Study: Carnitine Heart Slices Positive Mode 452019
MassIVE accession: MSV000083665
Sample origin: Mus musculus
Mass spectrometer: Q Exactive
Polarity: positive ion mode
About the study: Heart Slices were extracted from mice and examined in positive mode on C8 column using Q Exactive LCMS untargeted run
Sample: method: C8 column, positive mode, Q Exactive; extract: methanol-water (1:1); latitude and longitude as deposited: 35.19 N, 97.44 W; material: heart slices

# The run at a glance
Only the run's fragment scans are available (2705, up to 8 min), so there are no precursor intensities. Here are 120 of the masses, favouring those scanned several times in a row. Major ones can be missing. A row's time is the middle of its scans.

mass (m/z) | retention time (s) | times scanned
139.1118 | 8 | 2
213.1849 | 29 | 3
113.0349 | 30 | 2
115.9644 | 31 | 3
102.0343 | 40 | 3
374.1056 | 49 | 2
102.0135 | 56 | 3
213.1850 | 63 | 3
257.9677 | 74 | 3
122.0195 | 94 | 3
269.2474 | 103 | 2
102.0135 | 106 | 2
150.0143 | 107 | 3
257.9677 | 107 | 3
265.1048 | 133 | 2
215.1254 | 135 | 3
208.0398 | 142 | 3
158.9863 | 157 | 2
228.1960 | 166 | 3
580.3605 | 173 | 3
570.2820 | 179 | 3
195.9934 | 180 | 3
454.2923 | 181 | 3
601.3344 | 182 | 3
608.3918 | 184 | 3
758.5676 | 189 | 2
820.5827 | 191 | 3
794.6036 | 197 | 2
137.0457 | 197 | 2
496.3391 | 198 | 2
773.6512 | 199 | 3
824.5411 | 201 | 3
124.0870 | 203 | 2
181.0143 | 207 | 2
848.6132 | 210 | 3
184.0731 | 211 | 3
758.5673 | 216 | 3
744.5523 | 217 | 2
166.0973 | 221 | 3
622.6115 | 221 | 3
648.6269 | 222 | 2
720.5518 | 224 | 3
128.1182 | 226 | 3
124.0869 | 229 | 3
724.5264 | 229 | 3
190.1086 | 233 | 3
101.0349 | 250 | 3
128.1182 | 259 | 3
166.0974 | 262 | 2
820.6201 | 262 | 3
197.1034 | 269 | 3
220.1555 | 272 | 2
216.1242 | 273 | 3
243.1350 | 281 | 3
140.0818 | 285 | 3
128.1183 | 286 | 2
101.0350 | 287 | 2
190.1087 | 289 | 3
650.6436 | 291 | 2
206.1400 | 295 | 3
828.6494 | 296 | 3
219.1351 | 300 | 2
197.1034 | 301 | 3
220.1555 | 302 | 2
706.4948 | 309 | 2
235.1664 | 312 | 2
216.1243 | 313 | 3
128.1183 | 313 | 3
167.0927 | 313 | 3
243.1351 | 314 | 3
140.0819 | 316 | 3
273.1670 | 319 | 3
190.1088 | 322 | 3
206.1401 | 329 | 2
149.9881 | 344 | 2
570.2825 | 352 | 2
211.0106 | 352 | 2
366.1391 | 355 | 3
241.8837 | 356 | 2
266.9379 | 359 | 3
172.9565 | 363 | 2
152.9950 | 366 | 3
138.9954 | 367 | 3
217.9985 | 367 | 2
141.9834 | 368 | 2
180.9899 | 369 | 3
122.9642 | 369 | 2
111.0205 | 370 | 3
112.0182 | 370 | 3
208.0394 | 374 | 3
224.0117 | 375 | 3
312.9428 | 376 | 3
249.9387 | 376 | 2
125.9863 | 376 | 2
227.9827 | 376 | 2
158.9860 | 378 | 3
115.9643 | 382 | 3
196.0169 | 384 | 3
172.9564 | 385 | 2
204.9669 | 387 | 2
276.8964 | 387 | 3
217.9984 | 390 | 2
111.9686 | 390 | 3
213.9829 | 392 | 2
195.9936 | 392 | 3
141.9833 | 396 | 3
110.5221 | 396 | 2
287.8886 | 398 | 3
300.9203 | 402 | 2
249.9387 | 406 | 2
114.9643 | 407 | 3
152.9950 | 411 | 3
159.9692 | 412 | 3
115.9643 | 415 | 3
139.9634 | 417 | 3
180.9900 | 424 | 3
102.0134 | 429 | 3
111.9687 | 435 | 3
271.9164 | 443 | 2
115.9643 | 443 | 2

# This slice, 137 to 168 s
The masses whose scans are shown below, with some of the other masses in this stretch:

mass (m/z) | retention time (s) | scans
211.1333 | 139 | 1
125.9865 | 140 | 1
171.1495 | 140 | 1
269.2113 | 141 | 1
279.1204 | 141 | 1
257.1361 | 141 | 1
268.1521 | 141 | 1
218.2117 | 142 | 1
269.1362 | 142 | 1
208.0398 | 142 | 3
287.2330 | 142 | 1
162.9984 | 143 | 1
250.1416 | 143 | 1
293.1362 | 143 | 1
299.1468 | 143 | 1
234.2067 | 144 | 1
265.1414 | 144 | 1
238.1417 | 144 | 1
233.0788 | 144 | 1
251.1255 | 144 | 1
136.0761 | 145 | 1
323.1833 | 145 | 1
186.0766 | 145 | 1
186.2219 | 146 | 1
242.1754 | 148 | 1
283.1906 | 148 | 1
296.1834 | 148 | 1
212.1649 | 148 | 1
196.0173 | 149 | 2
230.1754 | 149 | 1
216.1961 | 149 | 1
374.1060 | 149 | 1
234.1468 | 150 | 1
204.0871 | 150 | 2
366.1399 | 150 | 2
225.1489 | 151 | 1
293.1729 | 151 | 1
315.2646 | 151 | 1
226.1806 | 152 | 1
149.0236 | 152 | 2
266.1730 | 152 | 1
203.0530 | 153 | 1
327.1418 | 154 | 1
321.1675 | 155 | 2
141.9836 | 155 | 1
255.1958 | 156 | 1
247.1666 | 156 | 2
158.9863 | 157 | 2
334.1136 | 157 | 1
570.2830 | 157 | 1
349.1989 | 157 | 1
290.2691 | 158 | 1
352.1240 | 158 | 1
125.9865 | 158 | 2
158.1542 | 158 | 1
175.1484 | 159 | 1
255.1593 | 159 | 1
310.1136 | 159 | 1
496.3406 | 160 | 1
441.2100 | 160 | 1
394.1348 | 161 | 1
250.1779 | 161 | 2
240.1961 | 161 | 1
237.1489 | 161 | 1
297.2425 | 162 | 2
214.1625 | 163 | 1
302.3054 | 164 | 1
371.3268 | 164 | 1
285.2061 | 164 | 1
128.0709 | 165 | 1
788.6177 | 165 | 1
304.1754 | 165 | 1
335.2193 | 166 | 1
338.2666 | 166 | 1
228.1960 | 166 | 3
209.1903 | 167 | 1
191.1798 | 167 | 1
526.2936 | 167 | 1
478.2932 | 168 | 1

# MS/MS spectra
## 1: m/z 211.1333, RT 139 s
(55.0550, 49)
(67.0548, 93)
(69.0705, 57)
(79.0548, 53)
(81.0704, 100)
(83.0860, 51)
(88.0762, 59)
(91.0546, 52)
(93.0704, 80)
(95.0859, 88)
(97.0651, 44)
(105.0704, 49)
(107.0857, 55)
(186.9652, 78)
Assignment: Small ions: 107.0857 C8H11+, 105.0704 C8H9+, 97.0651 C6H9O+, 95.0859 C7H11+, 93.0704 C7H9+, 91.0546 C7H7+, 88.0762 C4H10NO+, 83.0860 C6H11+, 81.0704 C6H9+, 79.0548 C6H7+, 69.0705 C5H9+, 67.0548 C5H7+, 55.0550 C4H7+. Often a marker: 91.0546 (benzyl or tropylium); isomers are possible. Formula: undetermined. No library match.

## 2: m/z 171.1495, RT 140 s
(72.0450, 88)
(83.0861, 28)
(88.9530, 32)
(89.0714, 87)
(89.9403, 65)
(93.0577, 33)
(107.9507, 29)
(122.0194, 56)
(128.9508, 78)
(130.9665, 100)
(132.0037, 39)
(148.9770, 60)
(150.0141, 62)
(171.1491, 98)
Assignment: Tentative composition C9H19N2O+. This scan alone may not settle the call. Some main peaks are unassigned, so the spectrum may be mixed.

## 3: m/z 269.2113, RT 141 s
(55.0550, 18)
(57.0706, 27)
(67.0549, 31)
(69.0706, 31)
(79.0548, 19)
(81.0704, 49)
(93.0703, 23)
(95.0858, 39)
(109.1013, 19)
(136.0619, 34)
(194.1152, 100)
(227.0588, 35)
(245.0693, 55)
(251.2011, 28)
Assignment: Composition C16H29O3+; not identified further.
Annotated peaks: 55.0550 C4H7+; 57.0706 C4H9+; 67.0549 C5H7+; 69.0706 C5H9+; 79.0548 C6H7+; 81.0704 C6H9+; 93.0703 C7H9+; 95.0858 C7H11+; 109.1013 C8H13+; 251.2011 C16H27O2+ (H2O lost)

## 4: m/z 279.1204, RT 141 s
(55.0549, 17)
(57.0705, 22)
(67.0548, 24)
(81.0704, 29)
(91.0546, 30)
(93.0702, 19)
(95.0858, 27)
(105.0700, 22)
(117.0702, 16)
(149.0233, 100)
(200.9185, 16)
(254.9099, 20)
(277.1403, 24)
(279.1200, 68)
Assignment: Composition C13H20NaO5+; not identified further. Another ion of the same compound would help confirm this.
Annotated peaks: 55.0549 C4H7+; 57.0705 C4H9+; 67.0548 C5H7+; 81.0704 C6H9+; 91.0546 C7H7+; 93.0702 C7H9+; 95.0858 C7H11+; 105.0700 C8H9+; 117.0702 C9H9+; 149.0233 C8H5O3+; 279.1200 C13H20NaO5+ (precursor)

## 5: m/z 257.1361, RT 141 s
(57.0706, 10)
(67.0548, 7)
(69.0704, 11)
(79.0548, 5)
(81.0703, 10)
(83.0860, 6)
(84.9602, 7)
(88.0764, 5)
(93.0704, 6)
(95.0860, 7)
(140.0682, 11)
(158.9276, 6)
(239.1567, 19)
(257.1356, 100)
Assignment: Small ions: 95.0860 C7H11+, 93.0704 C7H9+, 88.0764 C4H10NO+, 83.0860 C6H11+, 81.0703 C6H9+, 79.0548 C6H7+, 69.0704 C5H9+, 67.0548 C5H7+, 57.0706 C4H9+. Formula: undetermined. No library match.

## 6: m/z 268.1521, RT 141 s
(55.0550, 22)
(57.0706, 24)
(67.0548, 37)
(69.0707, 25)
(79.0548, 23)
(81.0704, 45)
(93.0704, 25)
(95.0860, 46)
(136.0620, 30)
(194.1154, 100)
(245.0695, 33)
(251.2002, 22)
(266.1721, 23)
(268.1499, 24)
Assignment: Composition C12H23NNaO4+; not identified further. Another ion of the same compound would help confirm this.
Annotated peaks: 55.0550 C4H7+; 57.0706 C4H9+; 67.0548 C5H7+; 69.0707 C5H9+; 79.0548 C6H7+; 81.0704 C6H9+; 93.0704 C7H9+; 95.0860 C7H11+; 194.1154 C9H17NNaO2+ (C3H6O2 lost); 268.1499 C12H23NNaO4+ (precursor)

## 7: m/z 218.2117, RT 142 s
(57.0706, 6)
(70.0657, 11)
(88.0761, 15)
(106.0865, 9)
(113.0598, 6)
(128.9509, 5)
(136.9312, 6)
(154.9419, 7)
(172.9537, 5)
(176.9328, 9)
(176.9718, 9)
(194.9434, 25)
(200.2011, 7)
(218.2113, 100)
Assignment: Composition C12H28NO2+; not identified further.

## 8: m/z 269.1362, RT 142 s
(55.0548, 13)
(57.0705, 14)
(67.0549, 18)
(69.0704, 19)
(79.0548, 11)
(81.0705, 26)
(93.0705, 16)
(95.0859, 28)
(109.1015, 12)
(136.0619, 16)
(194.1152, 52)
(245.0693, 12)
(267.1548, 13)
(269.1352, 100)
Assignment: Small ions: 109.1015 C8H13+, 95.0859 C7H11+, 93.0705 C7H9+, 81.0705 C6H9+, 79.0548 C6H7+, 69.0704 C5H9+, 67.0549 C5H7+, 57.0705 C4H9+, 55.0548 C4H7+. Formula candidates: C12H22NaO5+, score 0.09. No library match.

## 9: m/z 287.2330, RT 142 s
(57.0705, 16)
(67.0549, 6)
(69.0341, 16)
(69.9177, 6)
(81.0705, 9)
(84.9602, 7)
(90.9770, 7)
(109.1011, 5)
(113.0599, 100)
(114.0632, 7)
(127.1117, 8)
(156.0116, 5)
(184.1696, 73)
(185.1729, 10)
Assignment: Tentative composition C15H31N2O3+.
Annotated peaks: 57.0705 C4H9+; 67.0549 C5H7+; 69.0341 C4H5O+; 81.0705 C6H9+; 109.1011 C8H13+; 113.0599 C6H9O2+; 127.1117 C8H15O+; 184.1696 C11H22NO+

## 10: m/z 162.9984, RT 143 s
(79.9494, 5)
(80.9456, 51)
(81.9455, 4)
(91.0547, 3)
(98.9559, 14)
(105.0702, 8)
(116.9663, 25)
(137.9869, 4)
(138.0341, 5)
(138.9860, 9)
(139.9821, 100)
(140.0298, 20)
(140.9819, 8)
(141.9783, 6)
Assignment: Likely inorganic or metal-containing ion. This scan alone may not settle the call.

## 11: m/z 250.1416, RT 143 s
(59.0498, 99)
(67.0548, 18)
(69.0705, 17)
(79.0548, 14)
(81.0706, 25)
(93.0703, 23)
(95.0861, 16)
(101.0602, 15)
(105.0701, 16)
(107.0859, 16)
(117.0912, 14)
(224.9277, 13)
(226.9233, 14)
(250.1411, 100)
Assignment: Small ions: 117.0912 C6H13O2+, 107.0859 C8H11+, 101.0602 C5H9O2+, 95.0861 C7H11+, 93.0703 C7H9+, 81.0706 C6H9+, 79.0548 C6H7+, 69.0705 C5H9+, 67.0548 C5H7+, 59.0498 C3H7O+. Formula: undetermined. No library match.

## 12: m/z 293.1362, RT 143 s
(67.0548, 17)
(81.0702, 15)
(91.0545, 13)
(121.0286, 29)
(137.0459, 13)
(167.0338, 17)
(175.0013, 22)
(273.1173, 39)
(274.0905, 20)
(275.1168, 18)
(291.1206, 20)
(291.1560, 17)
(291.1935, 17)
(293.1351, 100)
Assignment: Small ions: 91.0545 C7H7+, 81.0702 C6H9+, 67.0548 C5H7+. Often a marker: 91.0545 (benzyl or tropylium); isomers are possible. Formula: undetermined. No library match.

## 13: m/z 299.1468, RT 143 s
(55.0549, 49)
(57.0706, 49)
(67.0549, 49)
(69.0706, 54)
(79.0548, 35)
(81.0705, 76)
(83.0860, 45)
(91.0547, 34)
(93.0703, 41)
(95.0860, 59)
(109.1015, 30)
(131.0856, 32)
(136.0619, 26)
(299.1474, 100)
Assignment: Small ions: 131.0856 C10H11+, 109.1015 C8H13+, 95.0860 C7H11+, 93.0703 C7H9+, 91.0547 C7H7+, 83.0860 C6H11+, 81.0705 C6H9+, 79.0548 C6H7+, 69.0706 C5H9+, 67.0549 C5H7+, 57.0706 C4H9+, 55.0549 C4H7+. Often a marker: 91.0547 (benzyl or tropylium); isomers are possible. Formula candidates: C19H23OS+, score 0.08. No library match.

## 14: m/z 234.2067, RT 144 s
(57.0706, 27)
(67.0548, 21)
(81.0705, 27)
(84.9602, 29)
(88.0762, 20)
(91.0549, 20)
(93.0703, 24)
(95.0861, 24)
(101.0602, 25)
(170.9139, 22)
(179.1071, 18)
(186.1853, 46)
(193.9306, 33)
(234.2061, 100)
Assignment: Composition C12H28NO3+; not identified further. Another ion of the same compound would help confirm this.
Annotated peaks: 57.0706 C4H9+; 67.0548 C5H7+; 81.0705 C6H9+; 88.0762 C4H10NO+; 91.0549 C7H7+; 93.0703 C7H9+; 95.0861 C7H11+; 101.0602 C5H9O2+; 186.1853 C11H24NO+ (CH4O2 lost); 234.2061 C12H28NO3+ (precursor)

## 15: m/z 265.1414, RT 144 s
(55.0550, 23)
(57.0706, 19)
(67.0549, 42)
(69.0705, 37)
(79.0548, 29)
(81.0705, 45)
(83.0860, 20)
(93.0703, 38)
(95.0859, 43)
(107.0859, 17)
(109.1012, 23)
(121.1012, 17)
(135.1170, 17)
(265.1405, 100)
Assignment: Tentative composition C13H22NaO4+.
Annotated peaks: 55.0550 C4H7+; 57.0706 C4H9+; 67.0549 C5H7+; 69.0705 C5H9+; 79.0548 C6H7+; 81.0705 C6H9+; 83.0860 C6H11+; 93.0703 C7H9+; 95.0859 C7H11+; 107.0859 C8H11+; 109.1012 C8H13+; 121.1012 C9H13+; 135.1170 C10H15+; 265.1405 C13H22NaO4+ (precursor)

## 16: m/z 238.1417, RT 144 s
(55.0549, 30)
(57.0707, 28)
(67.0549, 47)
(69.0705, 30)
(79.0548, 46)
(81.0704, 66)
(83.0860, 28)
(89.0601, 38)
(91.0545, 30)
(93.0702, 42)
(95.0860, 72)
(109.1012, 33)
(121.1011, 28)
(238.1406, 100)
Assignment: Ion C11H21NNaO3+, likely [M+Na]+ of C11H21NO3; structure open. Another ion of the same compound would help confirm this.
Annotated peaks: 55.0549 C4H7+; 57.0707 C4H9+; 67.0549 C5H7+; 69.0705 C5H9+; 79.0548 C6H7+; 81.0704 C6H9+; 83.0860 C6H11+; 91.0545 C7H7+; 93.0702 C7H9+; 95.0860 C7H11+; 109.1012 C8H13+; 121.1011 C9H13+; 238.1406 C11H21NNaO3+ (precursor)

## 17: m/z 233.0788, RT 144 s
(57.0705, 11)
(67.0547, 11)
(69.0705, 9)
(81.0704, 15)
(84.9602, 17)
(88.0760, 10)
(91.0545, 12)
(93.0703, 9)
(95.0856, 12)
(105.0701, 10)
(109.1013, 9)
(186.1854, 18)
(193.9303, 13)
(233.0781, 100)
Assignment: Tentative composition C11H14NaO4+. This scan alone may not settle the call.
Annotated peaks: 57.0705 C4H9+; 67.0547 C5H7+; 69.0705 C5H9+; 81.0704 C6H9+; 91.0545 C7H7+; 93.0703 C7H9+; 95.0856 C7H11+; 105.0701 C8H9+; 109.1013 C8H13+; 233.0781 C11H14NaO4+ (precursor)
Candidates for C11H14O4 [M+Na]+, with the chance of each: Dimethyl carbate, COC(=O)C1C2C=CC(C2)C1C(=O)OC: 18%; something else: 82%

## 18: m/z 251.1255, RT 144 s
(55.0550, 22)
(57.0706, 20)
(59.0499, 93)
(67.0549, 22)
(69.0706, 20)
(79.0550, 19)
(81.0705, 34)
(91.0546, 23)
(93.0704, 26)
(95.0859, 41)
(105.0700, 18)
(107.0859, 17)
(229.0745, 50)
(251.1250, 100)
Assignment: Tentative composition C12H20NaO4+. Another ion of the same compound would help confirm this.
Annotated peaks: 55.0550 C4H7+; 57.0706 C4H9+; 59.0499 C3H7O+; 67.0549 C5H7+; 69.0706 C5H9+; 79.0550 C6H7+; 81.0705 C6H9+; 91.0546 C7H7+; 93.0704 C7H9+; 95.0859 C7H11+; 105.0700 C8H9+; 107.0859 C8H11+; 251.1250 C12H20NaO4+ (precursor)

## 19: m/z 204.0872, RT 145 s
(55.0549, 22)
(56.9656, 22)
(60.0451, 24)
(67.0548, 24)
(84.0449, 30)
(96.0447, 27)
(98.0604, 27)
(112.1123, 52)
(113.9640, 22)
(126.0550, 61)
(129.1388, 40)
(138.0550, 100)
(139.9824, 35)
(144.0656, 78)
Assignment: Composition C8H14NO5+; not identified further.
Annotated peaks: 55.0549 C4H7+; 60.0451 C2H6NO+; 67.0548 C5H7+; 84.0449 C4H6NO+; 96.0447 C5H6NO+; 98.0604 C5H8NO+; 126.0550 C6H8NO2+ (C2H6O3 lost); 138.0550 C7H8NO2+; 144.0656 C6H10NO3+ (C2H4O2 lost)

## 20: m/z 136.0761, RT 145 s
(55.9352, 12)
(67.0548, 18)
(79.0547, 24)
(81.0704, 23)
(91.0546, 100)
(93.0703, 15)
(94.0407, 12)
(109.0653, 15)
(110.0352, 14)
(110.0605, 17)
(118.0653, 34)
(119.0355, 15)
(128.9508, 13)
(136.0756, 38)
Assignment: Composition C8H10NO+; not identified further.
Annotated peaks: 67.0548 C5H7+ (C3H3NO lost); 79.0547 C6H7+ (C2H3NO lost); 81.0704 C6H9+ (C2HNO lost); 91.0546 C7H7+ (CH3NO lost); 93.0703 C7H9+ (HNCO lost); 94.0407 C6H6O+•; 109.0653 C7H9O+ (HCN lost); 110.0605 C6H8NO+ (C2H2 lost); 118.0653 C8H8N+ (H2O lost); 136.0756 C8H10NO+ (precursor)

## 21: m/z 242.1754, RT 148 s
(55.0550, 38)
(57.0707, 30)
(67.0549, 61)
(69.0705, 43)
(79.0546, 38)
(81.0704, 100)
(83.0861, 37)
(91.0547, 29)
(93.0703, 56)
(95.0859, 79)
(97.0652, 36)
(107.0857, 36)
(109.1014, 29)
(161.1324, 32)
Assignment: Ion C13H24NO3+, likely [M+NH4]+ of C13H20O3; structure open.
Annotated peaks: 55.0550 C4H7+; 57.0707 C4H9+; 67.0549 C5H7+; 69.0705 C5H9+; 79.0546 C6H7+; 81.0704 C6H9+; 83.0861 C6H11+; 91.0547 C7H7+; 93.0703 C7H9+; 95.0859 C7H11+; 97.0652 C6H9O+; 107.0857 C8H11+; 109.1014 C8H13+; 161.1324 C12H17+

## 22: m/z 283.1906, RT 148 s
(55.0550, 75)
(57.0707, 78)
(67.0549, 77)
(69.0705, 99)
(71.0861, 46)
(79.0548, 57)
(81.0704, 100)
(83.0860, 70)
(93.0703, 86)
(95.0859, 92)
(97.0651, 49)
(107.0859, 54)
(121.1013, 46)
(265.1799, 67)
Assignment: Composition C16H27O4+; not identified further.
Annotated peaks: 55.0550 C4H7+; 57.0707 C4H9+; 67.0549 C5H7+; 69.0705 C5H9+; 71.0861 C5H11+; 79.0548 C6H7+; 81.0704 C6H9+; 83.0860 C6H11+; 93.0703 C7H9+; 95.0859 C7H11+; 97.0651 C6H9O+; 107.0859 C8H11+; 121.1013 C9H13+; 265.1799 C16H25O3+ (H2O lost)

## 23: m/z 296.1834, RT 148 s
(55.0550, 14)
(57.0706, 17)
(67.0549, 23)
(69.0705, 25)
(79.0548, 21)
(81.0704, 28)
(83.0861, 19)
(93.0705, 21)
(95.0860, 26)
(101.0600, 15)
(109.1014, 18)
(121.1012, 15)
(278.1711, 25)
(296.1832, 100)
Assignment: Composition C14H27NNaO4+; not identified further. Another ion of the same compound would help confirm this.
Annotated peaks: 55.0550 C4H7+; 57.0706 C4H9+; 67.0549 C5H7+; 69.0705 C5H9+; 79.0548 C6H7+; 81.0704 C6H9+; 83.0861 C6H11+; 93.0705 C7H9+; 95.0860 C7H11+; 101.0600 C5H9O2+; 109.1014 C8H13+; 121.1012 C9H13+; 296.1832 C14H27NNaO4+ (precursor)

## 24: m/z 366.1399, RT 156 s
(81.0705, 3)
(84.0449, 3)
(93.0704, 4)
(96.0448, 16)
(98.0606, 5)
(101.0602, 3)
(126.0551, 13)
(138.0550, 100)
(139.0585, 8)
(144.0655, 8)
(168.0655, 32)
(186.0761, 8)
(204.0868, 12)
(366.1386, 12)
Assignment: [M+H-H2O]+ of C14H25NO11: Gal.beta.1-4GlcNAc, CC(=O)NC1C(O)OC(CO)C(OC2OC(CO)C(O)C(O)C2O)C1O, or an isomer much like it. Class: Organooxygen compounds.
Annotated peaks: 96.0448 C5H6NO+; 98.0606 C5H8NO+; 126.0551 C6H8NO2+; 138.0550 C7H8NO2+; 144.0655 C6H10NO3+; 168.0655 C8H10NO3+; 186.0761 C8H12NO4+; 204.0868 C8H14NO5+; 366.1386 C14H24NO10+ (precursor)
Candidates for C14H25NO11 [M+H-H2O]+, with the chance of each: Gal.beta.1-4GlcNAc, CC(=O)NC1C(O)OC(CO)C(OC2OC(CO)C(O)C(O)C2O)C1O: 32%; Glycan Lacto-N-biose, CC(=O)NC1C(O)OC(CO)C(O)C1OC1OC(CO)C(O)C(O)C1O: 6%; something else: 62%

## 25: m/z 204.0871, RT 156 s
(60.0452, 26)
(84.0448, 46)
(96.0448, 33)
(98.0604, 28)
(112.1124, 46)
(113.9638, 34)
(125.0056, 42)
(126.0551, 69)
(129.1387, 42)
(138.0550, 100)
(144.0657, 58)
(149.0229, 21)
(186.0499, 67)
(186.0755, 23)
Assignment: Composition C8H14NO5+; not identified further.
Annotated peaks: 60.0452 C2H6NO+; 84.0448 C4H6NO+; 96.0448 C5H6NO+; 98.0604 C5H8NO+; 126.0551 C6H8NO2+ (C2H6O3 lost); 138.0550 C7H8NO2+; 144.0657 C6H10NO3+ (C2H4O2 lost)

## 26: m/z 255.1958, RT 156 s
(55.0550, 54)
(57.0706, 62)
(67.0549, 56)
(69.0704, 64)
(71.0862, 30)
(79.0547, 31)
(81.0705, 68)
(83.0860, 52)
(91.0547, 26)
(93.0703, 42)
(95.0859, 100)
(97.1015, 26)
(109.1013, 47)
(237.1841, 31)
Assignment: Composition C15H27O3+; not identified further.
Annotated peaks: 55.0550 C4H7+; 57.0706 C4H9+; 67.0549 C5H7+; 69.0704 C5H9+; 71.0862 C5H11+; 79.0547 C6H7+; 81.0705 C6H9+; 83.0860 C6H11+; 91.0547 C7H7+; 93.0703 C7H9+; 95.0859 C7H11+; 97.1015 C7H13+; 109.1013 C8H13+

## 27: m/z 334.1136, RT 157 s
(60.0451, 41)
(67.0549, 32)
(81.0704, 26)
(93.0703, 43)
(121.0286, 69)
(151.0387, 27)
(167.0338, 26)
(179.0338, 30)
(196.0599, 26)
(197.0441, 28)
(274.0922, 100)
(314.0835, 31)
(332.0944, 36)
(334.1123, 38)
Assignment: Composition C13H20NO9+; not identified further.
Annotated peaks: 60.0451 C2H6NO+; 67.0549 C5H7+; 81.0704 C6H9+; 93.0703 C7H9+; 121.0286 C7H5O2+; 151.0387 C8H7O3+; 167.0338 C8H7O4+; 179.0338 C9H7O4+; 197.0441 C9H9O5+; 274.0922 C11H16NO7+ (C2H4O2 lost); 334.1123 C13H20NO9+ (precursor)
Candidates, with the chance of each: N-Acetyl-9-O-acetylneuraminic acid, CC(=O)NC1C(O)CC(O)(C(=O)O)OC1C(O)C(O)COC(C)=O as [M+H-H2O]+: 10%; CC(=O)NC1C(OC(C)=O)CC(O)(C(=O)O)OC1C(O)C(O)CO as [M+H-H2O]+: 7%; CC(=O)NC1C(O)CC2(OC(C)=O)OC1C(C(O)CO)OC2=O as [M+H]+: 4%; CC(=O)NC1C(O)CC(OC(C)=O)(C(=O)O)OC1C(O)C(O)CO as [M+H-H2O]+: 4%; something else: 75%

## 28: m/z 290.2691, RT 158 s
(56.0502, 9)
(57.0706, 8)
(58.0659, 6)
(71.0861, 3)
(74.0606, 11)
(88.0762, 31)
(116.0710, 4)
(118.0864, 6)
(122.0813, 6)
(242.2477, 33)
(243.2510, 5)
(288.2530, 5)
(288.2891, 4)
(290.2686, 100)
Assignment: Composition C16H36NO3+; not identified further.
Annotated peaks: 56.0502 C3H6N+; 57.0706 C4H9+; 58.0659 C3H8N+; 71.0861 C5H11+; 74.0606 C3H8NO+; 88.0762 C4H10NO+; 116.0710 C5H10NO2+; 118.0864 C5H12NO2+; 122.0813 C4H12NO3+; 242.2477 C15H32NO+ (CH4O2 lost); 290.2686 C16H36NO3+ (precursor)

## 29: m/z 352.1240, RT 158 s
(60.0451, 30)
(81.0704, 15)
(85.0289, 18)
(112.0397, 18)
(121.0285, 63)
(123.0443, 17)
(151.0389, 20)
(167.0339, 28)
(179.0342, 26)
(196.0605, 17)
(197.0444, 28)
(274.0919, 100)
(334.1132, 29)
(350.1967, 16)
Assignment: Level 3: related to the [M+H]+ ion of Aceneuramic acid, CC(=O)NC(C(O)CC(=O)C(=O)O)C(O)C(O)C(O)CO, with +C2H2O (+42.0106 Da). So [M+H]+ of C13H21NO10. The formula is firmer than the structure.
Annotated peaks: 60.0451 C2H6NO+; 85.0289 C4H5O2+; 112.0397 C5H6NO2+; 121.0285 C7H5O2+; 123.0443 C7H7O2+; 151.0389 C8H7O3+; 167.0339 C8H7O4+; 179.0342 C9H7O4+; 274.0919 C11H16NO7+ (C2H6O3 lost); 334.1132 C13H20NO9+ (H2O lost)

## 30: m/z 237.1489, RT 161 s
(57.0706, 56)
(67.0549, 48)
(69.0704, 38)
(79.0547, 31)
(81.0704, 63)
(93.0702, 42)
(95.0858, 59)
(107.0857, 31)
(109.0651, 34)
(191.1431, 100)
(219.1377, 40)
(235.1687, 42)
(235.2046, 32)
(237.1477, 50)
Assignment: Level 4: C14H21O3+.
Annotated peaks: 57.0706 C4H9+; 67.0549 C5H7+; 69.0704 C5H9+; 79.0547 C6H7+; 81.0704 C6H9+; 93.0702 C7H9+; 95.0858 C7H11+; 107.0857 C8H11+; 109.0651 C7H9O+; 191.1431 C13H19O+ (CH2O2 lost); 219.1377 C14H19O2+ (H2O lost); 237.1477 C14H21O3+ (precursor)

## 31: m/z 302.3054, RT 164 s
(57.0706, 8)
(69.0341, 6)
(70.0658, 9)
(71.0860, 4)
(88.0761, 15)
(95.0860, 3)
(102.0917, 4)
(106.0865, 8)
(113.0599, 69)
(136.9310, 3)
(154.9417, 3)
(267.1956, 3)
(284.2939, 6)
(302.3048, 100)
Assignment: Composition C18H40NO2+; not identified further.

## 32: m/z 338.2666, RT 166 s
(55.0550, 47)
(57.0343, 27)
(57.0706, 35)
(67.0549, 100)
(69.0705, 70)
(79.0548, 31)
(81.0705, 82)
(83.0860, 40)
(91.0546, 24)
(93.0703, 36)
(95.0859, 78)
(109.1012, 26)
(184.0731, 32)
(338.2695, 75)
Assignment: Small ions: 109.1012 C8H13+, 95.0859 C7H11+, 93.0703 C7H9+, 91.0546 C7H7+, 83.0860 C6H11+, 81.0705 C6H9+, 79.0548 C6H7+, 69.0705 C5H9+, 67.0549 C5H7+, 57.0706 C4H9+, 57.0343 C3H5O+, 55.0550 C4H7+. Often a marker: 91.0546 (benzyl or tropylium); isomers are possible. Formula: undetermined. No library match.

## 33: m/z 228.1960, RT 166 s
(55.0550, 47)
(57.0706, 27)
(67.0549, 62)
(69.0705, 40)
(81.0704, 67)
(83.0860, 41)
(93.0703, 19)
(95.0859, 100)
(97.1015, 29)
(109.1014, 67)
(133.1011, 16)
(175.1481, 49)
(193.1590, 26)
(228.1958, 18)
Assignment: Composition C13H26NO2+; not identified further.
Annotated peaks: 55.0550 C4H7+; 57.0706 C4H9+; 67.0549 C5H7+; 69.0705 C5H9+; 81.0704 C6H9+; 83.0860 C6H11+; 93.0703 C7H9+; 95.0859 C7H11+; 97.1015 C7H13+; 109.1014 C8H13+; 133.1011 C10H13+; 175.1481 C13H19+ (2 H2O + NH3 lost); 193.1590 C13H21O+ (H2O + NH3 lost); 228.1958 C13H26NO2+ (precursor)

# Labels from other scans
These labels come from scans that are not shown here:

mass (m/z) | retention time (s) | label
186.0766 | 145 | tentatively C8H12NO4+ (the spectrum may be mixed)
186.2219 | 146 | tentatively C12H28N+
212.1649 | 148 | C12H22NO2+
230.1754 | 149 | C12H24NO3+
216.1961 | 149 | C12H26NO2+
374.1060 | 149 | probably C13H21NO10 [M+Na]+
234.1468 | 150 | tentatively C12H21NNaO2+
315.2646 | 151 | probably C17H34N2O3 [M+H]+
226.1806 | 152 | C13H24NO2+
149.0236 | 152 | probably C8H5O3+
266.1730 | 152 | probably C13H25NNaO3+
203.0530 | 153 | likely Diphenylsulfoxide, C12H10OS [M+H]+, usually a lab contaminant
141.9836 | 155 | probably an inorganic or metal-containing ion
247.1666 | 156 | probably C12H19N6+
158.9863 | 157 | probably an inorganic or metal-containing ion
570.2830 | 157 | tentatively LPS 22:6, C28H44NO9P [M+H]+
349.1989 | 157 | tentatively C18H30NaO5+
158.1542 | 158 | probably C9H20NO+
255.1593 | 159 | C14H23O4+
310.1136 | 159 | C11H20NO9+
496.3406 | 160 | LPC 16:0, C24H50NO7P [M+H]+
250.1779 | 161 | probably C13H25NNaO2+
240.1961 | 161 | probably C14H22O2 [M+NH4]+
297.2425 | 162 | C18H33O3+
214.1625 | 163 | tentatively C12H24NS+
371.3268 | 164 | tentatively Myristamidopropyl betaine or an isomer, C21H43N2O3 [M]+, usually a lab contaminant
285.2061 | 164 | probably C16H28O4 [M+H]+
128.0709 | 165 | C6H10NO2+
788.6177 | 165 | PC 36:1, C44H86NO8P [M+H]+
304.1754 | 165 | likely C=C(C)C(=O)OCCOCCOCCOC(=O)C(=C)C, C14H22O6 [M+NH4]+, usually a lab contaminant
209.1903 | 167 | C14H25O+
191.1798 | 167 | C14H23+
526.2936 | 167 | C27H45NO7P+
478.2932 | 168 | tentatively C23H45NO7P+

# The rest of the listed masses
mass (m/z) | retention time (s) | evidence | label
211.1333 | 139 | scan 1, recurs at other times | no label (perhaps background, or a peak's tail)
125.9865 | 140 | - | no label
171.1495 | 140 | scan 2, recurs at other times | tentatively C9H19N2O+ (the spectrum may be mixed) (perhaps background, or a peak's tail)
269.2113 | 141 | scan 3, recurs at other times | C16H29O3+ (perhaps background, or a peak's tail)
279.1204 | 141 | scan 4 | probably C13H20NaO5+
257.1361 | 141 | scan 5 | no label
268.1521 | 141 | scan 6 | probably C12H23NNaO4+
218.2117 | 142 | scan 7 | probably C12H28NO2+
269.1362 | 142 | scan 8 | no label
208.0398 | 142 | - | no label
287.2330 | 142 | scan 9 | tentatively C15H31N2O3+
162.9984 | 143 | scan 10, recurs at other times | probably an inorganic or metal-containing ion (perhaps background, or a peak's tail)
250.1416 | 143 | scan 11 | no label
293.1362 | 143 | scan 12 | no label
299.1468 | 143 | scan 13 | no label
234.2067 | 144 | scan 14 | probably C12H28NO3+
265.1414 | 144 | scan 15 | tentatively C13H22NaO4+
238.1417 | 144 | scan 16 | probably C11H21NO3 [M+Na]+
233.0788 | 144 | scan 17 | tentatively C11H14NaO4+
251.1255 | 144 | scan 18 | tentatively C12H20NaO4+
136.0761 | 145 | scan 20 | C8H10NO+
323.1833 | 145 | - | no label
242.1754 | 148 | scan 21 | probably C13H20O3 [M+NH4]+
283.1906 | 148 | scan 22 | C16H27O4+
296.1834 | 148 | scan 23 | probably C14H27NNaO4+
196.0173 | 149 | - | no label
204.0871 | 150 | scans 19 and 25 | C8H14NO5+
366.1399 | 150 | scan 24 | Gal.beta.1-4GlcNAc or an isomer, C14H25NO11 [M+H-H2O]+
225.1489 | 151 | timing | probably [M+H]+ of the molecule that gives 242.1754 (C13H20O3)
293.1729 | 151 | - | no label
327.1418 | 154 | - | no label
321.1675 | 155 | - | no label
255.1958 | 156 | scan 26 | C15H27O3+
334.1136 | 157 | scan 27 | C13H20NO9+
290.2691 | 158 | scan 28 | C16H36NO3+
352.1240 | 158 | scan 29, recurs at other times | probably C13H21NO10 [M+H]+ (perhaps background, or a peak's tail)
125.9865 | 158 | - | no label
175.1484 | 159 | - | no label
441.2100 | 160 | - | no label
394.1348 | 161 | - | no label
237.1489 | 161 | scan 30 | C14H21O3+
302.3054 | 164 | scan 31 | probably C18H40NO2+
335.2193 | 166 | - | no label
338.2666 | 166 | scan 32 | no label
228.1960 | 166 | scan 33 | C13H26NO2+

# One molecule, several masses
- At 148 s, 2 masses probably come from one molecule, C13H20O3: 242.1754 [M+NH4]+ and 225.1489 [M+H]+.